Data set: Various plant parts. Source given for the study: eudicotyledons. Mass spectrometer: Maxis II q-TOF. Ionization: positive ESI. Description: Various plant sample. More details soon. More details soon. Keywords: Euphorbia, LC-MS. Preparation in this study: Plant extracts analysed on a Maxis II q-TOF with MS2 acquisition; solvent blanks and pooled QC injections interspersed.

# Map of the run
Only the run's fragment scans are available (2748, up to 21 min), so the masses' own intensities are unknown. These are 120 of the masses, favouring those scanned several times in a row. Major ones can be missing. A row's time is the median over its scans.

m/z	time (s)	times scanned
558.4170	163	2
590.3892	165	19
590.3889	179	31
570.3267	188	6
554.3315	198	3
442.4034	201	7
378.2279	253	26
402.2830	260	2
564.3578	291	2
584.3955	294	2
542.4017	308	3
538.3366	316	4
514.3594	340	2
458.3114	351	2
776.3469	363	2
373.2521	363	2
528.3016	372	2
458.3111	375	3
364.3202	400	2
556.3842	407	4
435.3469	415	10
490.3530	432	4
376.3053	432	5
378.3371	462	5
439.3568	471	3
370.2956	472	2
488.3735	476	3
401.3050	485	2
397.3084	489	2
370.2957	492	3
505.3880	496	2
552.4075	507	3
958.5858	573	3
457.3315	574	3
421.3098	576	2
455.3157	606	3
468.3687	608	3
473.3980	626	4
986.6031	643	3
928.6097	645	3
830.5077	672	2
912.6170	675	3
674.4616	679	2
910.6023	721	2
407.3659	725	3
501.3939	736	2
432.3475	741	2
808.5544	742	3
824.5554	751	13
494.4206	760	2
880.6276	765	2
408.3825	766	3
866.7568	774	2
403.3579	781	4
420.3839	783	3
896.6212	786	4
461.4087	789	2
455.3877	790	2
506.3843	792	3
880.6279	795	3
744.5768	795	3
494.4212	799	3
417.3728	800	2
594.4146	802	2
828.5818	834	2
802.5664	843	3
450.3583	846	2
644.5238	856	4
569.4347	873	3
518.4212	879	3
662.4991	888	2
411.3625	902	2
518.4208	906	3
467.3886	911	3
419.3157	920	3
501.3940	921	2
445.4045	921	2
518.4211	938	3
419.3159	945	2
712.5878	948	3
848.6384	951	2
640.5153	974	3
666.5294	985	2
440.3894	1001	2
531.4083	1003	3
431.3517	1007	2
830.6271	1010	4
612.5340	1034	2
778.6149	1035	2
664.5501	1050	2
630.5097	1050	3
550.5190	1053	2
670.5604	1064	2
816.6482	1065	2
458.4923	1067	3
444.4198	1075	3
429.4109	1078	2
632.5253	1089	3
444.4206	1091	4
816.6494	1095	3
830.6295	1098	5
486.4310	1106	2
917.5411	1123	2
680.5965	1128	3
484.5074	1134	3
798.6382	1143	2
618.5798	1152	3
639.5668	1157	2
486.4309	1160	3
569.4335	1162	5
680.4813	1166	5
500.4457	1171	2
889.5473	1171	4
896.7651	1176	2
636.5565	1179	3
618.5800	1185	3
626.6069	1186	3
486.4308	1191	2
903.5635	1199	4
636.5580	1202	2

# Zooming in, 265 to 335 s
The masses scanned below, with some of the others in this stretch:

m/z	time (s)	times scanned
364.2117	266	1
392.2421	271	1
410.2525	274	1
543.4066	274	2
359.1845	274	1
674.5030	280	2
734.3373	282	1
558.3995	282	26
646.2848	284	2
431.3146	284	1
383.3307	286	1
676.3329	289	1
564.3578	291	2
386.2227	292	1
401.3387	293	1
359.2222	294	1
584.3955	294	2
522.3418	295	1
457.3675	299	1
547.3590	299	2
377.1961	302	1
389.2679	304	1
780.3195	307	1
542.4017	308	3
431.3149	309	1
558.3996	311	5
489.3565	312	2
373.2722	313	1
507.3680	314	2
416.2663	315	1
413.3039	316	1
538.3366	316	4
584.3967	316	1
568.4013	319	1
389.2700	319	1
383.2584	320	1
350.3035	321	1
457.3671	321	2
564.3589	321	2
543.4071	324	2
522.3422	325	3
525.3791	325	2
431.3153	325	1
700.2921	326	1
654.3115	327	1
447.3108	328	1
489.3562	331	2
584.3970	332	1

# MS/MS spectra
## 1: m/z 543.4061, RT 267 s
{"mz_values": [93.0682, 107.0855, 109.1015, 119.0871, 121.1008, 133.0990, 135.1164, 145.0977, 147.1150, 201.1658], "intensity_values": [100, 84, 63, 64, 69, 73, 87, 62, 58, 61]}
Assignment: Low-mass fragments fit 109.1015 C8H13+, 107.0855 C8H11+. No confident formula. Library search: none.

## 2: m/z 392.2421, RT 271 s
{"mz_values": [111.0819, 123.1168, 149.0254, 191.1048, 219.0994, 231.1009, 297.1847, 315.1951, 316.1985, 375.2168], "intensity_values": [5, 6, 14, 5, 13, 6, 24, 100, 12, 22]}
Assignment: Ion C22H34NO5+, likely [M+NH4]+ of C22H30O5; structure open. (p = 0.95).
Fragment ions: 231.1009: C14H15O3+ (C8H19NO2 lost) | 297.1847: C20H25O2+ | 315.1951: C20H27O3+ (C2H7NO2 lost) | 375.2168: C22H31O5+ (NH3 lost)

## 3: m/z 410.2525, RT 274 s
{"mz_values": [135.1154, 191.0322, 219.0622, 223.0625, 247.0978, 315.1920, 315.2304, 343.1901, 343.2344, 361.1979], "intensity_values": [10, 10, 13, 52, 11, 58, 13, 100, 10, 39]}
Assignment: Ion formula C22H36NO6+; adduct and structure open.

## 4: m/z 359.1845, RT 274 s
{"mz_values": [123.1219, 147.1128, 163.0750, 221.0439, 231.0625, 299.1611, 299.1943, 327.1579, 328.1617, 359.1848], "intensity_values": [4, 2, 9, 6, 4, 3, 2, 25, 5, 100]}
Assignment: Ion formula C21H27O5+; adduct and structure open. (p = 0.95).
Fragment ions: 163.0750: C10H11O2+ (C11H16O3 lost) | 221.0439: C11H9O5+ (C10H18 lost) | 327.1579: C20H23O4+ (CH4O lost) | 359.1848: C21H27O5+ precursor

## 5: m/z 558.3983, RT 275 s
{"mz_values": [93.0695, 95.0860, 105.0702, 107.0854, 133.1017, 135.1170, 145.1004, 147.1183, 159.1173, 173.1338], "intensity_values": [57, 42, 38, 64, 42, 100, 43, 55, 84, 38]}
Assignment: Ion C30H56NO8+, likely [M+NH4]+ of C30H52O8; structure open. (p = 0.95).
Fragment ions: 93.0695: C7H9+ | 95.0860: C7H11+ | 105.0702: C8H9+ | 107.0854: C8H11+ | 145.1004: C11H13+

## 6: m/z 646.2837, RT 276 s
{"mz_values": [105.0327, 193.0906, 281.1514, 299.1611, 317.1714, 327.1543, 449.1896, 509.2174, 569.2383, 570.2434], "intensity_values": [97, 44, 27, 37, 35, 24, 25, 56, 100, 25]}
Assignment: Ion formula C33H44NO12+; adduct and structure open. (p = 1.00).
Fragment ions: 105.0327: C7H5O+ | 449.1896: C19H31NO11+• | 509.2174: C29H33O8+ (C4H11NO4 lost) | 569.2383: C31H37O10+ (C2H7NO2 lost)

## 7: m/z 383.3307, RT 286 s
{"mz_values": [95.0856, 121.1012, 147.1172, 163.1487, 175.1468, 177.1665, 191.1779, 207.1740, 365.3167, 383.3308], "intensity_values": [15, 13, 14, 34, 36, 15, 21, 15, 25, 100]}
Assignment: Low-mass fragments fit 95.0856 C7H11+. No confident formula. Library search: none.

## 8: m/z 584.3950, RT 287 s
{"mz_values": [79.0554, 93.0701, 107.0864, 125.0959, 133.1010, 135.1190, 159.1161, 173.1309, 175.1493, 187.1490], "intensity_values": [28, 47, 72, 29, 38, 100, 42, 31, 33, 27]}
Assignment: Low-mass fragments fit 125.0959 C8H13O+, 93.0701 C7H9+. No confident formula. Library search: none.

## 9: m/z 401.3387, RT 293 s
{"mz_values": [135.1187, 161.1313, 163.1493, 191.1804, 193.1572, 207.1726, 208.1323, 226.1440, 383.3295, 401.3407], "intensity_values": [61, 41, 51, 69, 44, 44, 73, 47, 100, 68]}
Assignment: Mass differences fit H2O to 383.3295. No confident formula. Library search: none.

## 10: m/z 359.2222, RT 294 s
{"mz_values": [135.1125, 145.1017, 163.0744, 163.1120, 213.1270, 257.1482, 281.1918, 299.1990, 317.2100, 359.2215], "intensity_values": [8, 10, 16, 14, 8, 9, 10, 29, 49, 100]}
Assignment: Ion formula C22H31O4+; adduct and structure open. (p = 0.97).
Fragment ions: 145.1017: C11H13+ | 163.0744: C10H11O2+ (C12H20O2 lost) | 163.1120: C11H15O+ (C11H16O3 lost) | 213.1270: C15H17O+ (C7H14O3 lost) | 317.2100: C20H29O3+ (C2H2O lost) | 359.2215: C22H31O4+ precursor

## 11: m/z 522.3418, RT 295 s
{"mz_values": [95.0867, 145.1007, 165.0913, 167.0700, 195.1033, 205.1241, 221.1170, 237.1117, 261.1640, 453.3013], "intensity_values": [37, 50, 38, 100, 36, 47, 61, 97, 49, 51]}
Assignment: Best ion formula, uncertain: C29H48NO7+.

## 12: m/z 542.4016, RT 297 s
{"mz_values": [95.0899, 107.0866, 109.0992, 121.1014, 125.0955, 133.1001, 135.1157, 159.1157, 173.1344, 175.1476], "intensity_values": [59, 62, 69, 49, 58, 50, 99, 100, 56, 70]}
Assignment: No confident formula. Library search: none.

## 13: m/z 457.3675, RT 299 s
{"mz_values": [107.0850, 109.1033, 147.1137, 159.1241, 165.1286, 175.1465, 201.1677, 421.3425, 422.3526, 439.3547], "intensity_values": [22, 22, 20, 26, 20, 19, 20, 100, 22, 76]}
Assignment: Low-mass fragments fit 107.0850 C8H11+. No confident formula. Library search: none.

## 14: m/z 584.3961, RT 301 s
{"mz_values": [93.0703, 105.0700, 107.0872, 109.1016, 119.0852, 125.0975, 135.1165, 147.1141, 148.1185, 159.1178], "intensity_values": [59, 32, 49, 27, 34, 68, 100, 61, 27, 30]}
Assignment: Low-mass fragments fit 119.0852 C9H11+, 109.1016 C8H13+, 105.0700 C8H9+, 93.0703 C7H9+. No confident formula. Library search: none.

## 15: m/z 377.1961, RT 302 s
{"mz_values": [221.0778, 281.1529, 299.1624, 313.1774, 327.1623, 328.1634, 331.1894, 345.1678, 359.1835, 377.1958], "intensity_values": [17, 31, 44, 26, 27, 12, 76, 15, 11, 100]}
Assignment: Ion C21H29O6+, likely [M+H]+ of C21H28O6; structure open.

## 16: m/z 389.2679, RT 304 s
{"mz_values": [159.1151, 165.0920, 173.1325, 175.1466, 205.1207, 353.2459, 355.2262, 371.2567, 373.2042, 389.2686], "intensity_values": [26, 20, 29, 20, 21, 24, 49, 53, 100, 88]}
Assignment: Ion C24H37O4+, likely [M+H]+ of C24H36O4; structure open.

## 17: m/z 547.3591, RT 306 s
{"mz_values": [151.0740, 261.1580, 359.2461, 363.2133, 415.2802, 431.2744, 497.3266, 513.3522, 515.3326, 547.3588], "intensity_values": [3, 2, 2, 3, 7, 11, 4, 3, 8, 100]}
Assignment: Best ion formula, uncertain: C30H52NaO7+. This ion alone may not settle the call.

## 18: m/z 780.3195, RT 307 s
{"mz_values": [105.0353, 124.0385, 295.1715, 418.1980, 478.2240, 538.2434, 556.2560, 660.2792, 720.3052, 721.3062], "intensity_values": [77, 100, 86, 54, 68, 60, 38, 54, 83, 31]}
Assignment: Ion C41H50NO14+, likely [M+H]+ of C41H49NO14; structure open. (p = 0.93).
Fragment ions: 124.0385: C6H6NO2+ | 418.1980: C23H30O7+• | 478.2240: C28H32NO6+ | 538.2434: C30H36NO8+ | 556.2560: C30H38NO9+ | 660.2792: C37H42NO10+ (C4H8O4 lost)

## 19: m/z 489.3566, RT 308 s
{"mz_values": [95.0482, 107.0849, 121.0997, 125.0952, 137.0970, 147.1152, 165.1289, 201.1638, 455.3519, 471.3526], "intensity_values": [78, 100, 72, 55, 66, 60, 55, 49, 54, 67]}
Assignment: Low-mass fragments fit 107.0849 C8H11+. No confident formula. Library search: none.

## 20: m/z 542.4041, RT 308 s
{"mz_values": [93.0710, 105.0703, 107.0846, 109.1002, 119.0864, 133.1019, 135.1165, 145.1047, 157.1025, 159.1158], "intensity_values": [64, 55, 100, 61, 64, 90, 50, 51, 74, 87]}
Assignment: Best ion formula, uncertain: C30H56NO7+. (p = 0.81).
Fragment ions: 105.0703: C8H9+ | 107.0846: C8H11+ | 109.1002: C8H13+ | 119.0864: C9H11+

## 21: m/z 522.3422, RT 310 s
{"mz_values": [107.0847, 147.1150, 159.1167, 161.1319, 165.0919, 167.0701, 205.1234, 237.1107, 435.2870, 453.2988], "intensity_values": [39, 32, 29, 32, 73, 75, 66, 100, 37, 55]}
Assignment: Best ion formula, uncertain: C29H48NO7+. (p = 0.60).
Fragment ions: 107.0847: C8H11+ | 165.0919: C10H13O2+ | 167.0701: C9H11O3+

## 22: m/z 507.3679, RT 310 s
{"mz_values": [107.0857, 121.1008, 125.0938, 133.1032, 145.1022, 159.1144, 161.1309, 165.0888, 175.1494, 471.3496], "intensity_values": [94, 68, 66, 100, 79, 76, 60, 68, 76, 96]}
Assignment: Ion formula C30H51O6+; adduct and structure open.

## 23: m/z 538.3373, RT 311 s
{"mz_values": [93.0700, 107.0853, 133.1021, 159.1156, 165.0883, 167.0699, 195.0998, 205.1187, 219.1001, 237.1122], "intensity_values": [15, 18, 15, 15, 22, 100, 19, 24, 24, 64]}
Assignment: Best ion formula, uncertain: C29H48NO8+. (p = 0.60).
Fragment ions: 93.0700: C7H9+ | 107.0853: C8H11+ | 167.0699: C9H11O3+ | 237.1122: C13H17O4+

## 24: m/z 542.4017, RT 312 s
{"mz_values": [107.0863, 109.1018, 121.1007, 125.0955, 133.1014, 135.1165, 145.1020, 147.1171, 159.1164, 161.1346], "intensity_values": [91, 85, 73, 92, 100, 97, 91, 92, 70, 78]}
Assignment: Best ion formula, uncertain: C30H56NO7+. A better scan would help confirm this. (p = 0.71).
Fragment ions: 107.0863: C8H11+ | 109.1018: C8H13+ | 125.0955: C8H13O+ | 145.1020: C11H13+

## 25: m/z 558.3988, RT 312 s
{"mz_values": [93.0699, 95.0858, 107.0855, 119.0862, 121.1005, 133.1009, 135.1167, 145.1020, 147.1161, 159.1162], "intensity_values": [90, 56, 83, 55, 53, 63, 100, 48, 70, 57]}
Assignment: Ion C30H56NO8+, likely [M+NH4]+ of C30H52O8; structure open. (p = 0.96).
Fragment ions: 93.0699: C7H9+ | 95.0858: C7H11+ | 107.0855: C8H11+ | 119.0862: C9H11+ | 145.1020: C11H13+

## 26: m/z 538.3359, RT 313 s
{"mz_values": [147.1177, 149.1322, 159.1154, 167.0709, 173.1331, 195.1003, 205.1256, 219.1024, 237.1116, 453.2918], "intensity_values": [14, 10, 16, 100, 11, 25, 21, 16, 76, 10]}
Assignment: Low-mass fragments fit 173.1331 C13H17+, 167.0709 C9H11O3+. No confident formula. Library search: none.

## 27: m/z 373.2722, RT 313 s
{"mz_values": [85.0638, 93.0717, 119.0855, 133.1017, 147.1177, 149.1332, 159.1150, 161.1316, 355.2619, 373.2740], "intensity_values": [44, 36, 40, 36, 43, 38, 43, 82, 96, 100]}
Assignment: Best ion formula, uncertain: C24H37O3+.

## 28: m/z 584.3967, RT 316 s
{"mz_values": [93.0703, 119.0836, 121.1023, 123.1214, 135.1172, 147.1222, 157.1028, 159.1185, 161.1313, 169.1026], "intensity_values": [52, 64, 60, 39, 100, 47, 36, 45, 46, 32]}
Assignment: Low-mass fragments fit 93.0703 C7H9+. No confident formula. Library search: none.

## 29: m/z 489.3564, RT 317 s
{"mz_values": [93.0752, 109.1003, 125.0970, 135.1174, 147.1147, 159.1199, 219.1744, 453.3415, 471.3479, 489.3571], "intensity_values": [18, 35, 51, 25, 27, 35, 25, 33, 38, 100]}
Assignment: Ion formula C30H49O5+; adduct and structure open.

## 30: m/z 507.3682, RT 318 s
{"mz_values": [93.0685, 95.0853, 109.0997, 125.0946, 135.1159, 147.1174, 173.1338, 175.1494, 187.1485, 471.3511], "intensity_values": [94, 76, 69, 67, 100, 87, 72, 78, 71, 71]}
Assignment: Ion formula C30H51O6+; adduct and structure open.

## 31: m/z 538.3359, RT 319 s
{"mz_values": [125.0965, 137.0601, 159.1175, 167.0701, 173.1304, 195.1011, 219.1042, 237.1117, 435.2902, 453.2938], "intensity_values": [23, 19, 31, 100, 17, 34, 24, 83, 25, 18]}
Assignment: Best ion formula, uncertain: C29H48NO8+. (p = 0.65).
Fragment ions: 125.0965: C8H13O+ | 137.0601: C8H9O2+ | 167.0701: C9H11O3+ | 195.1011: C11H15O3+ | 219.1042: C16H13N+• | 237.1117: C13H17O4+

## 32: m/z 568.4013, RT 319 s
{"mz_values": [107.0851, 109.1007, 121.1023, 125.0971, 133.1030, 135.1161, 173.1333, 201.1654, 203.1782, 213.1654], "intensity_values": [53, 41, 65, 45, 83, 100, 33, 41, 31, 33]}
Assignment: Low-mass fragments fit 109.1007 C8H13+, 107.0851 C8H11+. No confident formula. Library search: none.

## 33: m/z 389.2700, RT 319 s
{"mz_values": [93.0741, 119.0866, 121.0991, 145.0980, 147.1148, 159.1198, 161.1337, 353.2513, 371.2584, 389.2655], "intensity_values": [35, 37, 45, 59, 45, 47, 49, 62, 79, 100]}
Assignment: Mass differences fit H2O to 371.2584. No confident formula. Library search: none.

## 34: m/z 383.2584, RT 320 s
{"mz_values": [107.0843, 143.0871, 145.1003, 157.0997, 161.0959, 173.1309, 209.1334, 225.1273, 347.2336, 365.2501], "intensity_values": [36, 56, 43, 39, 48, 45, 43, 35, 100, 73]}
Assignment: Best ion formula, uncertain: C25H35O3+.

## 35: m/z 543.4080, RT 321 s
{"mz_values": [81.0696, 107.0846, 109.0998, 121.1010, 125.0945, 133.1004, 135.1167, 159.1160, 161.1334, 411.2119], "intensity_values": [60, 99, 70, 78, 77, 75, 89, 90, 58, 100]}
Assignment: Low-mass fragments fit 81.0696 C6H9+. No confident formula. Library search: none.

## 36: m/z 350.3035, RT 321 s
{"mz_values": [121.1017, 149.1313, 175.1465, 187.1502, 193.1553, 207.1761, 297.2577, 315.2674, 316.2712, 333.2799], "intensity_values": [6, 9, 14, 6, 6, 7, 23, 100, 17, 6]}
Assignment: Mass differences fit H2O + NH3 to 315.2674. Formula candidates: C22H40NO2+, score 0.49. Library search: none.

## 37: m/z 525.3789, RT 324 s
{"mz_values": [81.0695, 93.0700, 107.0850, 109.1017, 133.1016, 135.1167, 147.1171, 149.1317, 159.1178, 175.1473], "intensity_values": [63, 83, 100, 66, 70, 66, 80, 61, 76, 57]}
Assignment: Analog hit: Gymnemagenin | CC1(C)CC2C3=CCC4C5(C)CCC(O)C(C)(CO)C5CCC4(C)C3(C)CC(O)C2(CO)C(O)C1O | [M+H]+ | delta +18.0106 | +H2O. Ion formula C30H53O7+. Treat the relationship as a lead only.
Fragment ions: 81.0695: C6H9+ | 93.0700: C7H9+ | 107.0850: C8H11+ | 109.1017: C8H13+

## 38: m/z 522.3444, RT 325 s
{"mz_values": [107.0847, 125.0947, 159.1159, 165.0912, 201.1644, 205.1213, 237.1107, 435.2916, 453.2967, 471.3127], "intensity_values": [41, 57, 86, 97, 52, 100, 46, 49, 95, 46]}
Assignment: No confident formula. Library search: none.

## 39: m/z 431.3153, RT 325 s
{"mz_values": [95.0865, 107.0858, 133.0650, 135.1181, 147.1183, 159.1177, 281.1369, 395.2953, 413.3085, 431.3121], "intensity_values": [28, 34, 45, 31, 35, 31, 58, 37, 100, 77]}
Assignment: Mass differences fit 2 H2O to 395.2953. Low-mass fragments fit 107.0858 C8H11+. No confident formula. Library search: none.

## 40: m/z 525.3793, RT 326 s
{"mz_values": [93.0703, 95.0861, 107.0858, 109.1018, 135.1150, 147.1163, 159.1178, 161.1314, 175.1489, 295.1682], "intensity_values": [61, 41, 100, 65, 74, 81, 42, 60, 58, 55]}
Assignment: Low-mass fragments fit 109.1018 C8H13+, 107.0858 C8H11+, 95.0861 C7H11+, 93.0703 C7H9+. No confident formula. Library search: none.

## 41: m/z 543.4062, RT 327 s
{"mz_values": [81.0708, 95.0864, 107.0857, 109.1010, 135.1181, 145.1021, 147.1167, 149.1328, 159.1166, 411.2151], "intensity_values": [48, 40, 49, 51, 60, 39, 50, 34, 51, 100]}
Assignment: Low-mass fragments fit 109.1010 C8H13+, 107.0857 C8H11+. No confident formula. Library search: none.

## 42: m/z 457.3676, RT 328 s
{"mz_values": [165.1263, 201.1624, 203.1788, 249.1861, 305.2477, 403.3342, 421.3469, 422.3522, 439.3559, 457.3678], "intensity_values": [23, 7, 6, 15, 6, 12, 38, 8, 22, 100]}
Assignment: Ion C30H49O3+, likely [M+H]+ of C30H48O3; structure open. (p = 0.87).
Fragment ions: 305.2477: C20H33O2+ (C10H16O lost) | 403.3342: C30H43+ (3 H2O lost) | 421.3469: C30H45O+ (2 H2O lost) | 439.3559: C30H47O2+ (H2O lost) | 457.3678: C30H49O3+ precursor

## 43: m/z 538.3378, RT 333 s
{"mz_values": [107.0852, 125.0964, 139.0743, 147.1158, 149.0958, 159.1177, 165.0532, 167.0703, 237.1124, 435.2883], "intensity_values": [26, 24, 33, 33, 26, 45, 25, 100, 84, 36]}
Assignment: Best ion formula, uncertain: C29H48NO8+. (p = 0.65).
Fragment ions: 107.0852: C8H11+ | 125.0964: C8H13O+ | 139.0743: C8H11O2+ | 149.0958: C10H13O+ | 167.0703: C9H11O3+ | 237.1124: C13H17O4+

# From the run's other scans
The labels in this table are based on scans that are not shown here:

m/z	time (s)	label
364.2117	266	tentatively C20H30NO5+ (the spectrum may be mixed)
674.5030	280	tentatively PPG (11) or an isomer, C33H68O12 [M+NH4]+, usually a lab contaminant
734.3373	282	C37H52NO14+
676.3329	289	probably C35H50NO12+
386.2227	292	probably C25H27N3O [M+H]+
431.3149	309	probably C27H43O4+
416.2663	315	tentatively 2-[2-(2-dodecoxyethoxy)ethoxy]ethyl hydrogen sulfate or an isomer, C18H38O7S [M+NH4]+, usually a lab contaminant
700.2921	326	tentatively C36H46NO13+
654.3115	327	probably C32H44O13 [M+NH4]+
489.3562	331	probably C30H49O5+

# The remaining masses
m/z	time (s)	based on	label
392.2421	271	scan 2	probably C22H30O5 [M+NH4]+
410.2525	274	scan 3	probably C22H36NO6+
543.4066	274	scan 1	unknown
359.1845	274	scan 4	C21H27O5+
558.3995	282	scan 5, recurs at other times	probably C30H52O8 [M+NH4]+ (perhaps background, or a peak's tail)
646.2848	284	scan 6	C33H44NO12+
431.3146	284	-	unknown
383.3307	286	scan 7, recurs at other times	unknown (perhaps background, or a peak's tail)
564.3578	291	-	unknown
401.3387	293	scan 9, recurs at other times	unknown (perhaps background, or a peak's tail)
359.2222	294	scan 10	C22H31O4+
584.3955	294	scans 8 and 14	unknown
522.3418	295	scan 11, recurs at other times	tentatively C29H48NO7+ (perhaps background, or a peak's tail)
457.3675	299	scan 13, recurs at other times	unknown (perhaps background, or a peak's tail)
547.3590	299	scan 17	tentatively C30H52NaO7+
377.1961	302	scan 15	probably C21H28O6 [M+H]+
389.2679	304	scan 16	probably C24H36O4 [M+H]+
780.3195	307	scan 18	probably C41H49NO14 [M+H]+
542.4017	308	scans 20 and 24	tentatively C30H56NO7+
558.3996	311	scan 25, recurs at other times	probably C30H52O8 [M+NH4]+ (perhaps background, or a peak's tail)
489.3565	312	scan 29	probably C30H49O5+
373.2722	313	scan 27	tentatively C24H37O3+
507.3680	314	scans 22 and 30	probably C30H51O6+
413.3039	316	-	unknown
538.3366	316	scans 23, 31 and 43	tentatively C29H48NO8+
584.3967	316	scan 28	unknown
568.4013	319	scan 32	unknown
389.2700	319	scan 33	unknown
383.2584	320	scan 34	tentatively C25H35O3+
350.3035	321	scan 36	unknown
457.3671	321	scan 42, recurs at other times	probably C30H48O3 [M+H]+ (perhaps background, or a peak's tail)
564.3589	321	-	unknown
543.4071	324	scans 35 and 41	unknown
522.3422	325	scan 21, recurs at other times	tentatively C29H48NO7+ (perhaps background, or a peak's tail)
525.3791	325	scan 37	C30H53O7+
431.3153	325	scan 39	unknown
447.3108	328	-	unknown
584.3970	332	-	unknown